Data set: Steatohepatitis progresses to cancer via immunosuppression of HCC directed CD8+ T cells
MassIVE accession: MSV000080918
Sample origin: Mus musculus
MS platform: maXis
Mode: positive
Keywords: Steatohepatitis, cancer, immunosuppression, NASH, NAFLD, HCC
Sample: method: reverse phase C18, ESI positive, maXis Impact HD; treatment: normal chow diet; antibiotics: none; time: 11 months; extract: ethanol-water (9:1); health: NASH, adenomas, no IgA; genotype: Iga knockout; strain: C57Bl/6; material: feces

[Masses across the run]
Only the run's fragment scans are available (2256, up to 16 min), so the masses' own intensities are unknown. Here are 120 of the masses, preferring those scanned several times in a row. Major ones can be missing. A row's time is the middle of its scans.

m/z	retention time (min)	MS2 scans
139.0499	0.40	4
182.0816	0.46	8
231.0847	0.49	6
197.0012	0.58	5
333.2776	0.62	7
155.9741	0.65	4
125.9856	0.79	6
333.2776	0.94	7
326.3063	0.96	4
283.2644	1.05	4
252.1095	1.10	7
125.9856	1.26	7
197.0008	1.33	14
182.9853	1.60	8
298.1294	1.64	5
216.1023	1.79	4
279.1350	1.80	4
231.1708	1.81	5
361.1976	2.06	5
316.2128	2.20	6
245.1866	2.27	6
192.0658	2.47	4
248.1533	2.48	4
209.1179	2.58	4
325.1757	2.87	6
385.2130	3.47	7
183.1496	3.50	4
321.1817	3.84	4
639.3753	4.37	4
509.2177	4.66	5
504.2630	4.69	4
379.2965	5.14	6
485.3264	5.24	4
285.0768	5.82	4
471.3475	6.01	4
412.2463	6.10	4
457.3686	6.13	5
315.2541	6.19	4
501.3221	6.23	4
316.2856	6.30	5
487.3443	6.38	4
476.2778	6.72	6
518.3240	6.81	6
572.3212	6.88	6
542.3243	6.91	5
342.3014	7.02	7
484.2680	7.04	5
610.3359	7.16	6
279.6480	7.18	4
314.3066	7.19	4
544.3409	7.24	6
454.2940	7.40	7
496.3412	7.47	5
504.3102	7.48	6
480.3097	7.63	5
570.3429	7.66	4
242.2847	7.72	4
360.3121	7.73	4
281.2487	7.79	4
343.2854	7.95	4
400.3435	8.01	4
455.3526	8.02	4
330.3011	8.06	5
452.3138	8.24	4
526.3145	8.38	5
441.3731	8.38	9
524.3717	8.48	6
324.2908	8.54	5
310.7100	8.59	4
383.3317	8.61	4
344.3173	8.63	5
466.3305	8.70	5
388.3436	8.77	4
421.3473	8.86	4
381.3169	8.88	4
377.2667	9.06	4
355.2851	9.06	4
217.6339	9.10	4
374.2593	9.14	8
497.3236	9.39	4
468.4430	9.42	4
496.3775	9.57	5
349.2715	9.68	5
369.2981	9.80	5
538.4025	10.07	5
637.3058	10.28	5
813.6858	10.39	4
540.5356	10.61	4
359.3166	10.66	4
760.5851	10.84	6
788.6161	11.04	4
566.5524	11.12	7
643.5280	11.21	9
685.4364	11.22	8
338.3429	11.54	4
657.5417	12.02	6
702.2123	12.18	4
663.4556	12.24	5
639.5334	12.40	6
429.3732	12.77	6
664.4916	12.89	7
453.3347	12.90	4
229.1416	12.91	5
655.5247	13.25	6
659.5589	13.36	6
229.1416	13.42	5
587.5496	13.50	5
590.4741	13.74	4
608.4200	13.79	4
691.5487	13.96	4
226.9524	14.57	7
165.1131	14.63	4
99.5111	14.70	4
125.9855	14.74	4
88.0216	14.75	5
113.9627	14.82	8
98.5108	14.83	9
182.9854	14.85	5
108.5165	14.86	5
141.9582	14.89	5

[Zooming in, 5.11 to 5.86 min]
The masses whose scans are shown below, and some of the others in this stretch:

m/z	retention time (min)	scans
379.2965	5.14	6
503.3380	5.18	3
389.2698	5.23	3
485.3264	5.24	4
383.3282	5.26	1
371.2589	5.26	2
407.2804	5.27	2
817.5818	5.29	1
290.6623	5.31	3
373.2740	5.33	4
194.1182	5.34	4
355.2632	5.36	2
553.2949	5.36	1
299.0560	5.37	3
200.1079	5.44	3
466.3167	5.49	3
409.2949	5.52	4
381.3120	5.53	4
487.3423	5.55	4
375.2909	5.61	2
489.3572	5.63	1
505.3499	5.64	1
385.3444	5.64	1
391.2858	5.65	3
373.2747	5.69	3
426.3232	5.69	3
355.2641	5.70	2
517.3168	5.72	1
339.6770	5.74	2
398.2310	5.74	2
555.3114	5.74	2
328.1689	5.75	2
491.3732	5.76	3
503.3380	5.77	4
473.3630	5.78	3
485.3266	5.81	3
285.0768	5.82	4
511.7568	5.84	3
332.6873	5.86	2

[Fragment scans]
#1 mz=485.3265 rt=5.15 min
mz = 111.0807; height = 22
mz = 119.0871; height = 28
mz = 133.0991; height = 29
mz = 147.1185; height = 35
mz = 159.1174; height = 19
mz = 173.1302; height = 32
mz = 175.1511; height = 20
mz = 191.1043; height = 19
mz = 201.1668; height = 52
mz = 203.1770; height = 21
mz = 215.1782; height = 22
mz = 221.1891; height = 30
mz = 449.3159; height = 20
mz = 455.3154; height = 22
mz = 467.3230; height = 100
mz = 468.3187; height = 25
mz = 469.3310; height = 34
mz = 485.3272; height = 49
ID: Composition C30H45O5+; not identified further. Some main peaks are unassigned, so the spectrum may be mixed.

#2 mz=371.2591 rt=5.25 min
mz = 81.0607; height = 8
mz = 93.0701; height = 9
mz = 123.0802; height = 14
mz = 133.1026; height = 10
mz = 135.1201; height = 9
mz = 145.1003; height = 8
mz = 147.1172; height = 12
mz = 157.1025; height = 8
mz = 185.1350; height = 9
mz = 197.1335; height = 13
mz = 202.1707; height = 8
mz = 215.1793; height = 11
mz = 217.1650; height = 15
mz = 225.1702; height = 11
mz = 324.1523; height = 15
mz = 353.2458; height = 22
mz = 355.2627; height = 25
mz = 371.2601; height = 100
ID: Composition C24H35O3+; not identified further.

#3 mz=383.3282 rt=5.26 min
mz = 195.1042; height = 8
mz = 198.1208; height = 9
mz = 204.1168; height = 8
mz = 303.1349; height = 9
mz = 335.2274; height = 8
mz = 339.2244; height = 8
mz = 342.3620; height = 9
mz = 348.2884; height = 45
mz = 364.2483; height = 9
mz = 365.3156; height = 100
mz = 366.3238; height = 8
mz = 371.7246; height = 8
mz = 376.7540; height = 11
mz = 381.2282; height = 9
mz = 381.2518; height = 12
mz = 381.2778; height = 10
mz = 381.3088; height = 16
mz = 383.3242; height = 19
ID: Ion formula probably C22H43N2O3+.
Peak assignments:
383.3242 C22H43N2O3+ precursor
365.3156 C22H41N2O2+
348.2884 C22H38NO2+

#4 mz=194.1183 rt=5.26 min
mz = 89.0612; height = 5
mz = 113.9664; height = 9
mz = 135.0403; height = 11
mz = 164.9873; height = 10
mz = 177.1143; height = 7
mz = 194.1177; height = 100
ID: C11H16NO2+; most likely C11H15NO2 as [M+H]+. No structure assigned.

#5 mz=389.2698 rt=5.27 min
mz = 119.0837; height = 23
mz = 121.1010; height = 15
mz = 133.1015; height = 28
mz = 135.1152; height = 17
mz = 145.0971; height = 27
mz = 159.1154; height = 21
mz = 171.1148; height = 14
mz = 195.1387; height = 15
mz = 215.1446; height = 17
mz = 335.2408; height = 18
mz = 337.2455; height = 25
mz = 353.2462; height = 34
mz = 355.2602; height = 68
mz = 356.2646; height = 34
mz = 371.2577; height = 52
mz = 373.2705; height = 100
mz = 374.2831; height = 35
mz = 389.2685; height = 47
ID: Composition C24H37O4+; not identified further. This scan alone may not settle the call.

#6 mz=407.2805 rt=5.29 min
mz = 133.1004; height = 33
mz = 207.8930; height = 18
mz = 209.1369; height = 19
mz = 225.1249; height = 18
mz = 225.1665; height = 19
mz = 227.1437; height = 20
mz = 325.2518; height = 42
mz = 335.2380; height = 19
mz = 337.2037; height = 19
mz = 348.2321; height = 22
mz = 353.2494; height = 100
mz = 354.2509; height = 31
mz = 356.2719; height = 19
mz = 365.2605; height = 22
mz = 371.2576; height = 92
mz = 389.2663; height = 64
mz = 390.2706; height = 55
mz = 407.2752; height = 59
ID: Losses from the precursor: 2 H2O to 371.2576, 3 H2O to 353.2494.

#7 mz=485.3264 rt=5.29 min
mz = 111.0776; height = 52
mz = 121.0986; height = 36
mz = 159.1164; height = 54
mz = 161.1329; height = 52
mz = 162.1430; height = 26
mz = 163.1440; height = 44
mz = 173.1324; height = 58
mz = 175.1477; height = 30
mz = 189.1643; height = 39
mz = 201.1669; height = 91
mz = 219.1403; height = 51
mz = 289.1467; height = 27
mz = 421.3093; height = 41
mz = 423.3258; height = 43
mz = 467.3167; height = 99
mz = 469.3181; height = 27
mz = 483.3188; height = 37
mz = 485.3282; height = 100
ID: Composition C30H45O5+; not identified further. Some main peaks are unassigned, so the spectrum may be mixed.

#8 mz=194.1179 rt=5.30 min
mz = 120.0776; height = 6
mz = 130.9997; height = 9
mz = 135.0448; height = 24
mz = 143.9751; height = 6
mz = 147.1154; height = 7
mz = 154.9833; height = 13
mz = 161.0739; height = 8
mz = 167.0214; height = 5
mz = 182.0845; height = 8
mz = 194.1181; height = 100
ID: Ion formula probably C11H16NO2+.

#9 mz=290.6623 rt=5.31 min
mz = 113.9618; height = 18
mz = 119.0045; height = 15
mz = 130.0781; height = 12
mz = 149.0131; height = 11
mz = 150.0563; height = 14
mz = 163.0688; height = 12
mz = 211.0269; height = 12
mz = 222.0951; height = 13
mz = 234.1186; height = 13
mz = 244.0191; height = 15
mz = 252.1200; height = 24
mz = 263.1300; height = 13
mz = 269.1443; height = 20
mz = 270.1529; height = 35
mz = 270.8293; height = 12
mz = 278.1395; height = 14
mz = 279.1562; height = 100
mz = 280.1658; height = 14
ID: No annotation.

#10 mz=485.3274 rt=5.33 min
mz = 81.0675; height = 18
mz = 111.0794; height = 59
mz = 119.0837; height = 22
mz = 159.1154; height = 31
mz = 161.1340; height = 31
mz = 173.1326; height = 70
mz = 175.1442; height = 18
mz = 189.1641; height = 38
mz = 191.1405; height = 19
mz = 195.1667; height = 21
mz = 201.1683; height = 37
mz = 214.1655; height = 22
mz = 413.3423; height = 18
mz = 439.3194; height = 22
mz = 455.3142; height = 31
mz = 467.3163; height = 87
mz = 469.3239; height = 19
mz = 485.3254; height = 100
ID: Composition C30H45O5+; not identified further.

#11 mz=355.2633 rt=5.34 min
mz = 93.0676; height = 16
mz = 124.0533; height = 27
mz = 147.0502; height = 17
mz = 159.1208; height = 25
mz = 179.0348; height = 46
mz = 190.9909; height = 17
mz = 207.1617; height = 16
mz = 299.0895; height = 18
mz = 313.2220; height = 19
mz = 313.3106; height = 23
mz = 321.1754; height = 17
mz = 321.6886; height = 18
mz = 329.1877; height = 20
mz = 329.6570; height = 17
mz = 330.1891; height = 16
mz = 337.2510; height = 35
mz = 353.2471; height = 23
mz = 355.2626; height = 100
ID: Ion formula probably C24H35O2+. Some main peaks are unassigned, so the spectrum may be mixed.

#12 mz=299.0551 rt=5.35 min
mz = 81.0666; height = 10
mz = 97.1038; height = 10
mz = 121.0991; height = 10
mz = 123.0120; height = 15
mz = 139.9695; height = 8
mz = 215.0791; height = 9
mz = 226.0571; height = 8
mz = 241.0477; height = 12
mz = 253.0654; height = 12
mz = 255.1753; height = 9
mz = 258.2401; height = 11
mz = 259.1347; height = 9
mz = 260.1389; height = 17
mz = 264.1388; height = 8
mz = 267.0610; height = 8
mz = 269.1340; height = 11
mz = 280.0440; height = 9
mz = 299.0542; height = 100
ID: Ion formula probably C16H11O6+. This scan alone may not settle the call.

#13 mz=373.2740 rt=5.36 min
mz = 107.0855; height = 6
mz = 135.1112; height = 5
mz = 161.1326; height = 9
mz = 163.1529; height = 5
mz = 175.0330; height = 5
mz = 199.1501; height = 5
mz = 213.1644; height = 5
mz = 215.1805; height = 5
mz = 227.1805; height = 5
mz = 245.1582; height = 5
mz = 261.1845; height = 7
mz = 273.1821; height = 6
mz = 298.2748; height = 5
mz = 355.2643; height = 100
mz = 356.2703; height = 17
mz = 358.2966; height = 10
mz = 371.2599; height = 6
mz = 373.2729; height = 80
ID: C24H37O3+; most likely C24H36O3 as [M+H]+. No structure assigned.
Peak assignments:
373.2729 C24H37O3+ precursor
355.2643 C24H35O2+
261.1845 C17H25O2+
227.1805 C17H23+
215.1805 C16H23+
213.1644 C16H21+
161.1326 C12H17+
107.0855 C8H11+

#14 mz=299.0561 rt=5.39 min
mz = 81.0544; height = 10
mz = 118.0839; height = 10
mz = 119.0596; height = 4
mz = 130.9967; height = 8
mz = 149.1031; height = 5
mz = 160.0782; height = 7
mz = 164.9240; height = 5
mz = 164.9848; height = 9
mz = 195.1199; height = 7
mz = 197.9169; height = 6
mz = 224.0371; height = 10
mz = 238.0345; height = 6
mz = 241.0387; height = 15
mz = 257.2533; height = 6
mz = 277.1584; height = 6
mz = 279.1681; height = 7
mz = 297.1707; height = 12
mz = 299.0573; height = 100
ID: Ion formula probably C16H11O6+. This scan alone may not settle the call.

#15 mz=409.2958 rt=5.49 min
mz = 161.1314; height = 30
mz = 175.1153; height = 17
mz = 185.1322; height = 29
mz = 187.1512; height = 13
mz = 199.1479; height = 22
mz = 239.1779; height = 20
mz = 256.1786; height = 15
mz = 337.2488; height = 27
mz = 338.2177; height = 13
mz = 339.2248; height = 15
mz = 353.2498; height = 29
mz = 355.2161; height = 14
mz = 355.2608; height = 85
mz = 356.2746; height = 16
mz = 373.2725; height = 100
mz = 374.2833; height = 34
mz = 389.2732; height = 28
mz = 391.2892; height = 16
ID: Composition C24H41O5+; not identified further.
Candidates for C24H40O5 [M+H]+, with the chance of each:
Muricholic acid, CC(CCC(=O)O)C1CCC2C3C(O)C(O)C4CC(O)CCC4(C)C3CCC12C, p=0.07
1,3,12-Trihydroxycholan-24-oic acid, CC(CCC(=O)O)C1CCC2C3CCC4CC(O)CC(O)C4(C)C3CC(O)C12C, p=0.05
other, p=0.88
Peak assignments:
374.2833 C24H38O3+•
373.2725 C24H37O3+
355.2608 C24H35O2+
199.1479 C15H19+
185.1322 C14H17+
161.1314 C12H17+

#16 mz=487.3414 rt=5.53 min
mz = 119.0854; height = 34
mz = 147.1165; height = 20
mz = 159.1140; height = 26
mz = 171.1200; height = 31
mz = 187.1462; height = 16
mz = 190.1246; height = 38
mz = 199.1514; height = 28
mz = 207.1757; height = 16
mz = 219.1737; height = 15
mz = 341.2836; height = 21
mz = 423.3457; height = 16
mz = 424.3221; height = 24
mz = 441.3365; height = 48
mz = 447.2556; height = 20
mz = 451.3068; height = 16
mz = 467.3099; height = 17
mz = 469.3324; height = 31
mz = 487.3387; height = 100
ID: Composition C30H47O5+; not identified further. Some main peaks are unassigned, so the spectrum may be mixed.

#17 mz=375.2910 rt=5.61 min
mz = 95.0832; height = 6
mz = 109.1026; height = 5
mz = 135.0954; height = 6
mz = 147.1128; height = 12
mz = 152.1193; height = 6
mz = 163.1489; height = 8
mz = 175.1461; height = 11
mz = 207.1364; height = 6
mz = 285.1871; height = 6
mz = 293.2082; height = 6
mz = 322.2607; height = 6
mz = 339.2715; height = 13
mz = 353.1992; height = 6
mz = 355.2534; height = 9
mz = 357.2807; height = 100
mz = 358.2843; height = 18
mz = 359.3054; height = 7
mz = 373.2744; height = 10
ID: Composition C24H39O3+; not identified further.
Peak assignments:
357.2807 C24H37O2+
207.1364 C13H19O2+
163.1489 C12H19+

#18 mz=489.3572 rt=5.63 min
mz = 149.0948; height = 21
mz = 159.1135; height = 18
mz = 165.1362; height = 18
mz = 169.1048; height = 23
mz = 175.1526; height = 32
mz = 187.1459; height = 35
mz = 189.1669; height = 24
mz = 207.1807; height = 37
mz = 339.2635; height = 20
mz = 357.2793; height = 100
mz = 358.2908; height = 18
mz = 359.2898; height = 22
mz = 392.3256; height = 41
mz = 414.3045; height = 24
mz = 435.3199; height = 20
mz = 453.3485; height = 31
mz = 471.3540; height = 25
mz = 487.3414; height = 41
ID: Composition C30H49O5+; not identified further. This scan alone may not settle the call. Some main peaks are unassigned, so the spectrum may be mixed.

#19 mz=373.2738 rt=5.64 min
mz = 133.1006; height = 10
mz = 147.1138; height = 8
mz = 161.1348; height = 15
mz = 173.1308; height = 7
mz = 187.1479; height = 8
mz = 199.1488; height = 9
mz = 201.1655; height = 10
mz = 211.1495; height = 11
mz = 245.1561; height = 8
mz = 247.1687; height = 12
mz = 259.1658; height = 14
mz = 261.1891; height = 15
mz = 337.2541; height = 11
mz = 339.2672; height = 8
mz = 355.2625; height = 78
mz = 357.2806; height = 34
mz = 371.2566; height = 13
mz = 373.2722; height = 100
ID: Composition C24H37O3+; not identified further.
Peak assignments:
373.2722 C24H37O3+ precursor
355.2625 C24H35O2+
337.2541 C24H33O+
247.1687 C16H23O2+
211.1495 C16H19+
199.1488 C15H19+
187.1479 C14H19+
133.1006 C10H13+

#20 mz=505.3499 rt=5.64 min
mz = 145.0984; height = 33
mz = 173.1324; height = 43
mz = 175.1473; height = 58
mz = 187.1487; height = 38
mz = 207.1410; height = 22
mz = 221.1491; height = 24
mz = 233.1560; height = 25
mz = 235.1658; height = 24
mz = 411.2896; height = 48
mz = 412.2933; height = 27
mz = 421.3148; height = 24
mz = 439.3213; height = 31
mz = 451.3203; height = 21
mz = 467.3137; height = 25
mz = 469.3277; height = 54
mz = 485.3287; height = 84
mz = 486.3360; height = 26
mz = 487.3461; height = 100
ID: C30H49O6+; most likely C30H48O6 as [M+H]+. No structure assigned.

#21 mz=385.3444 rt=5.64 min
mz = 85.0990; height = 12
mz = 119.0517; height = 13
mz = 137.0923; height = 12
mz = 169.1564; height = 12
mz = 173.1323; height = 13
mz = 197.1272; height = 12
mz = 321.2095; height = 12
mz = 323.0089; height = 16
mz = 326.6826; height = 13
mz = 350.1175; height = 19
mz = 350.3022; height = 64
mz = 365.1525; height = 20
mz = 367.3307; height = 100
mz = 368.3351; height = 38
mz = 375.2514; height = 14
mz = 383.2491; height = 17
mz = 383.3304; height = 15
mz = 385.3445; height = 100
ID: Ion formula probably C22H45N2O3+. This scan alone may not settle the call.

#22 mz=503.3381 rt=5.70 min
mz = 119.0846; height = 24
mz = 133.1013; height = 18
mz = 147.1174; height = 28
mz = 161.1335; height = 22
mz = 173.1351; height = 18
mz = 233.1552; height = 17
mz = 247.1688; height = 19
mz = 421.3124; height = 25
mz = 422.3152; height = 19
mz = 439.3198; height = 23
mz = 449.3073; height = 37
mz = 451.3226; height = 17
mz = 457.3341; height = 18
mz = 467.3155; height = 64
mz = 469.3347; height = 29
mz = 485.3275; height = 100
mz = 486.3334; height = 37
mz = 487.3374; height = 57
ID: Composition C30H47O6+; not identified further.
Candidates for C30H46O6 [M+H]+, with the chance of each:
Medicagenic acid, CC1(C)CCC2(C(=O)O)CCC3(C)C(=CCC4C5(C)CC(O)C(O)C(C)(C(=O)O)C5CCC43C)C2C1, p=0.16
ilexgeninA, CC1CCC2(C(=O)O)CCC3(C)C(=CCC4C5(C)CCC(O)C(C)(C(=O)O)C5CCC43C)C2C1(C)O, p=0.06
1-Hydroxy-2-oxopomolic acid, CC1CCC2(C(=O)O)CCC3(C)C(=CCC4C5(C)C(O)C(=O)C(O)C(C)(C)C5CCC43C)C2C1(C)O, p=0.04
other, p=0.74
Peak assignments:
485.3275 C30H45O5+
467.3155 C30H43O4+
457.3341 C29H45O4+
449.3073 C30H41O3+
439.3198 C29H43O3+
422.3152 C29H42O2+•
421.3124 C29H41O2+
247.1688 C16H23O2+
161.1335 C12H17+
147.1174 C11H15+
133.1013 C10H13+
119.0846 C9H11+

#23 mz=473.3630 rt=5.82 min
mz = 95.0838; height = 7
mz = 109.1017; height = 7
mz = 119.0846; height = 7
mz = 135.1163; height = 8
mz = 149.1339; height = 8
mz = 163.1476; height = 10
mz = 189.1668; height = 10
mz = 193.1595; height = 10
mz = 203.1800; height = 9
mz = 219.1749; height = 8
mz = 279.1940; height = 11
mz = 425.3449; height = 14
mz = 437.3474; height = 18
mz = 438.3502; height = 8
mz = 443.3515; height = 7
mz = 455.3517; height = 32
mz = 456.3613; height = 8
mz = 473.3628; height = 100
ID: Composition C30H49O4+; not identified further.
Peak assignments:
473.3628 C30H49O4+ precursor
456.3613 C30H48O3+•
455.3517 C30H47O3+
443.3515 C29H47O3+
279.1940 C17H27O3+
219.1749 C15H23O+
203.1800 C15H23+
193.1595 C13H21O+
163.1476 C12H19+
135.1163 C10H15+
119.0846 C9H11+
109.1017 C8H13+

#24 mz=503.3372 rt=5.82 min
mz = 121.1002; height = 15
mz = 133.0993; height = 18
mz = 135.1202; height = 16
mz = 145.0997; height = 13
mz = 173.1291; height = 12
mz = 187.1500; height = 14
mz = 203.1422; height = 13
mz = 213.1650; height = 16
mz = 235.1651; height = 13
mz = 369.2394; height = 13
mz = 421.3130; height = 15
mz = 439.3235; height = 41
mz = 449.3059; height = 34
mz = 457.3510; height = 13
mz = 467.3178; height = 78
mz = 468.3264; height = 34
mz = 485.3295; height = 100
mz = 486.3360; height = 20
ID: Composition C30H47O6+; not identified further. This scan alone may not settle the call.
Peak assignments:
486.3360 C30H46O5+•
468.3264 C30H44O4+•
467.3178 C30H43O4+
449.3059 C30H41O3+
439.3235 C29H43O3+
213.1650 C16H21+
203.1422 C14H19O+
121.1002 C9H13+

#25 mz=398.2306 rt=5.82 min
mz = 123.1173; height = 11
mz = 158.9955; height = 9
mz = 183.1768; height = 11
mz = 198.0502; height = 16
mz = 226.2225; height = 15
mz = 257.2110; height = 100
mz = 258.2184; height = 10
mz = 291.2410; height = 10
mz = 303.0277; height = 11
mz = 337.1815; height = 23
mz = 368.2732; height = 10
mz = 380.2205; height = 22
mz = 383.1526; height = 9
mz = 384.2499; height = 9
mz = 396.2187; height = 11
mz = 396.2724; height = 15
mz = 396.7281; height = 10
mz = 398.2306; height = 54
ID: [M+H]+ of LPE 12:0, C17H36NO7P (rule-based lipid annotation). The spectrum gives chain length, not branching or attachment site.
Peak assignments:
398.2306 C17H37NO7P+ precursor
380.2205 C17H35NO6P+
257.2110 C15H29O3+
123.1173 C9H15+

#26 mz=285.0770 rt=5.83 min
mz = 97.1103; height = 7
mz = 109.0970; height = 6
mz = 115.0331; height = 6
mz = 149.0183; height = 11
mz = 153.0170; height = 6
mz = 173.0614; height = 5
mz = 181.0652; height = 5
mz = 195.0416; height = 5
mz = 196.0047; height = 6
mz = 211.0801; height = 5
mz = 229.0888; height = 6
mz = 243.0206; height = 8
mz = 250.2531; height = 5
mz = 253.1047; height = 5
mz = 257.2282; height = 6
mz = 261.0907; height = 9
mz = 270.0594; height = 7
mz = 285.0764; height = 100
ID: Ion formula probably C16H13O5+.

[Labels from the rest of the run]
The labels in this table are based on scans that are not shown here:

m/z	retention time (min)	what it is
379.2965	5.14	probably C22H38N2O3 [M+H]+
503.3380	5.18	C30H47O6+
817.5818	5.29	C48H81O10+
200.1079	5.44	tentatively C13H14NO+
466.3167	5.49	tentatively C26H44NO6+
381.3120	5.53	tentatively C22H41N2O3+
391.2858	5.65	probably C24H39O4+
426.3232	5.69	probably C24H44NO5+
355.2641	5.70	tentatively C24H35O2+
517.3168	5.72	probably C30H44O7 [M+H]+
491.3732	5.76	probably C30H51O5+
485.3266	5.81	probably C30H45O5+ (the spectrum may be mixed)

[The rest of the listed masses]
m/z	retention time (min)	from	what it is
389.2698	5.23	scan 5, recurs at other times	probably C24H37O4+ (perhaps background, or a peak's tail)
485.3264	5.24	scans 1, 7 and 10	probably C30H45O5+ (the spectrum may be mixed)
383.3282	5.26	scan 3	tentatively C22H43N2O3+
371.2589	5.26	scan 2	probably C24H35O3+
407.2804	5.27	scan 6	unknown
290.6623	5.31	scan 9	unknown
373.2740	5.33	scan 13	probably C24H36O3 [M+H]+
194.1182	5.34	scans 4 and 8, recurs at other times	probably C11H15NO2 [M+H]+ (perhaps background, or a peak's tail)
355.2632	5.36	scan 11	tentatively C24H35O2+ (the spectrum may be mixed)
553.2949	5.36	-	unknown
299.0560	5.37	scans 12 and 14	tentatively C16H11O6+
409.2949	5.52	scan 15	C24H41O5+
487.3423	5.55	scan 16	probably C30H47O5+ (the spectrum may be mixed)
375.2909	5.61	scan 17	C24H39O3+
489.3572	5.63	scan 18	probably C30H49O5+ (the spectrum may be mixed)
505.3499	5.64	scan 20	probably C30H48O6 [M+H]+
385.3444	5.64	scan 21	tentatively C22H45N2O3+
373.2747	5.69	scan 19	C24H37O3+
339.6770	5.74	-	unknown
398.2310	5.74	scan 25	LPE 12:0, C17H36NO7P [M+H]+
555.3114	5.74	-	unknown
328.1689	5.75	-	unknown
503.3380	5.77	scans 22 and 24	C30H47O6+
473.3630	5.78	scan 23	C30H49O4+
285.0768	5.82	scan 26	tentatively C16H13O5+
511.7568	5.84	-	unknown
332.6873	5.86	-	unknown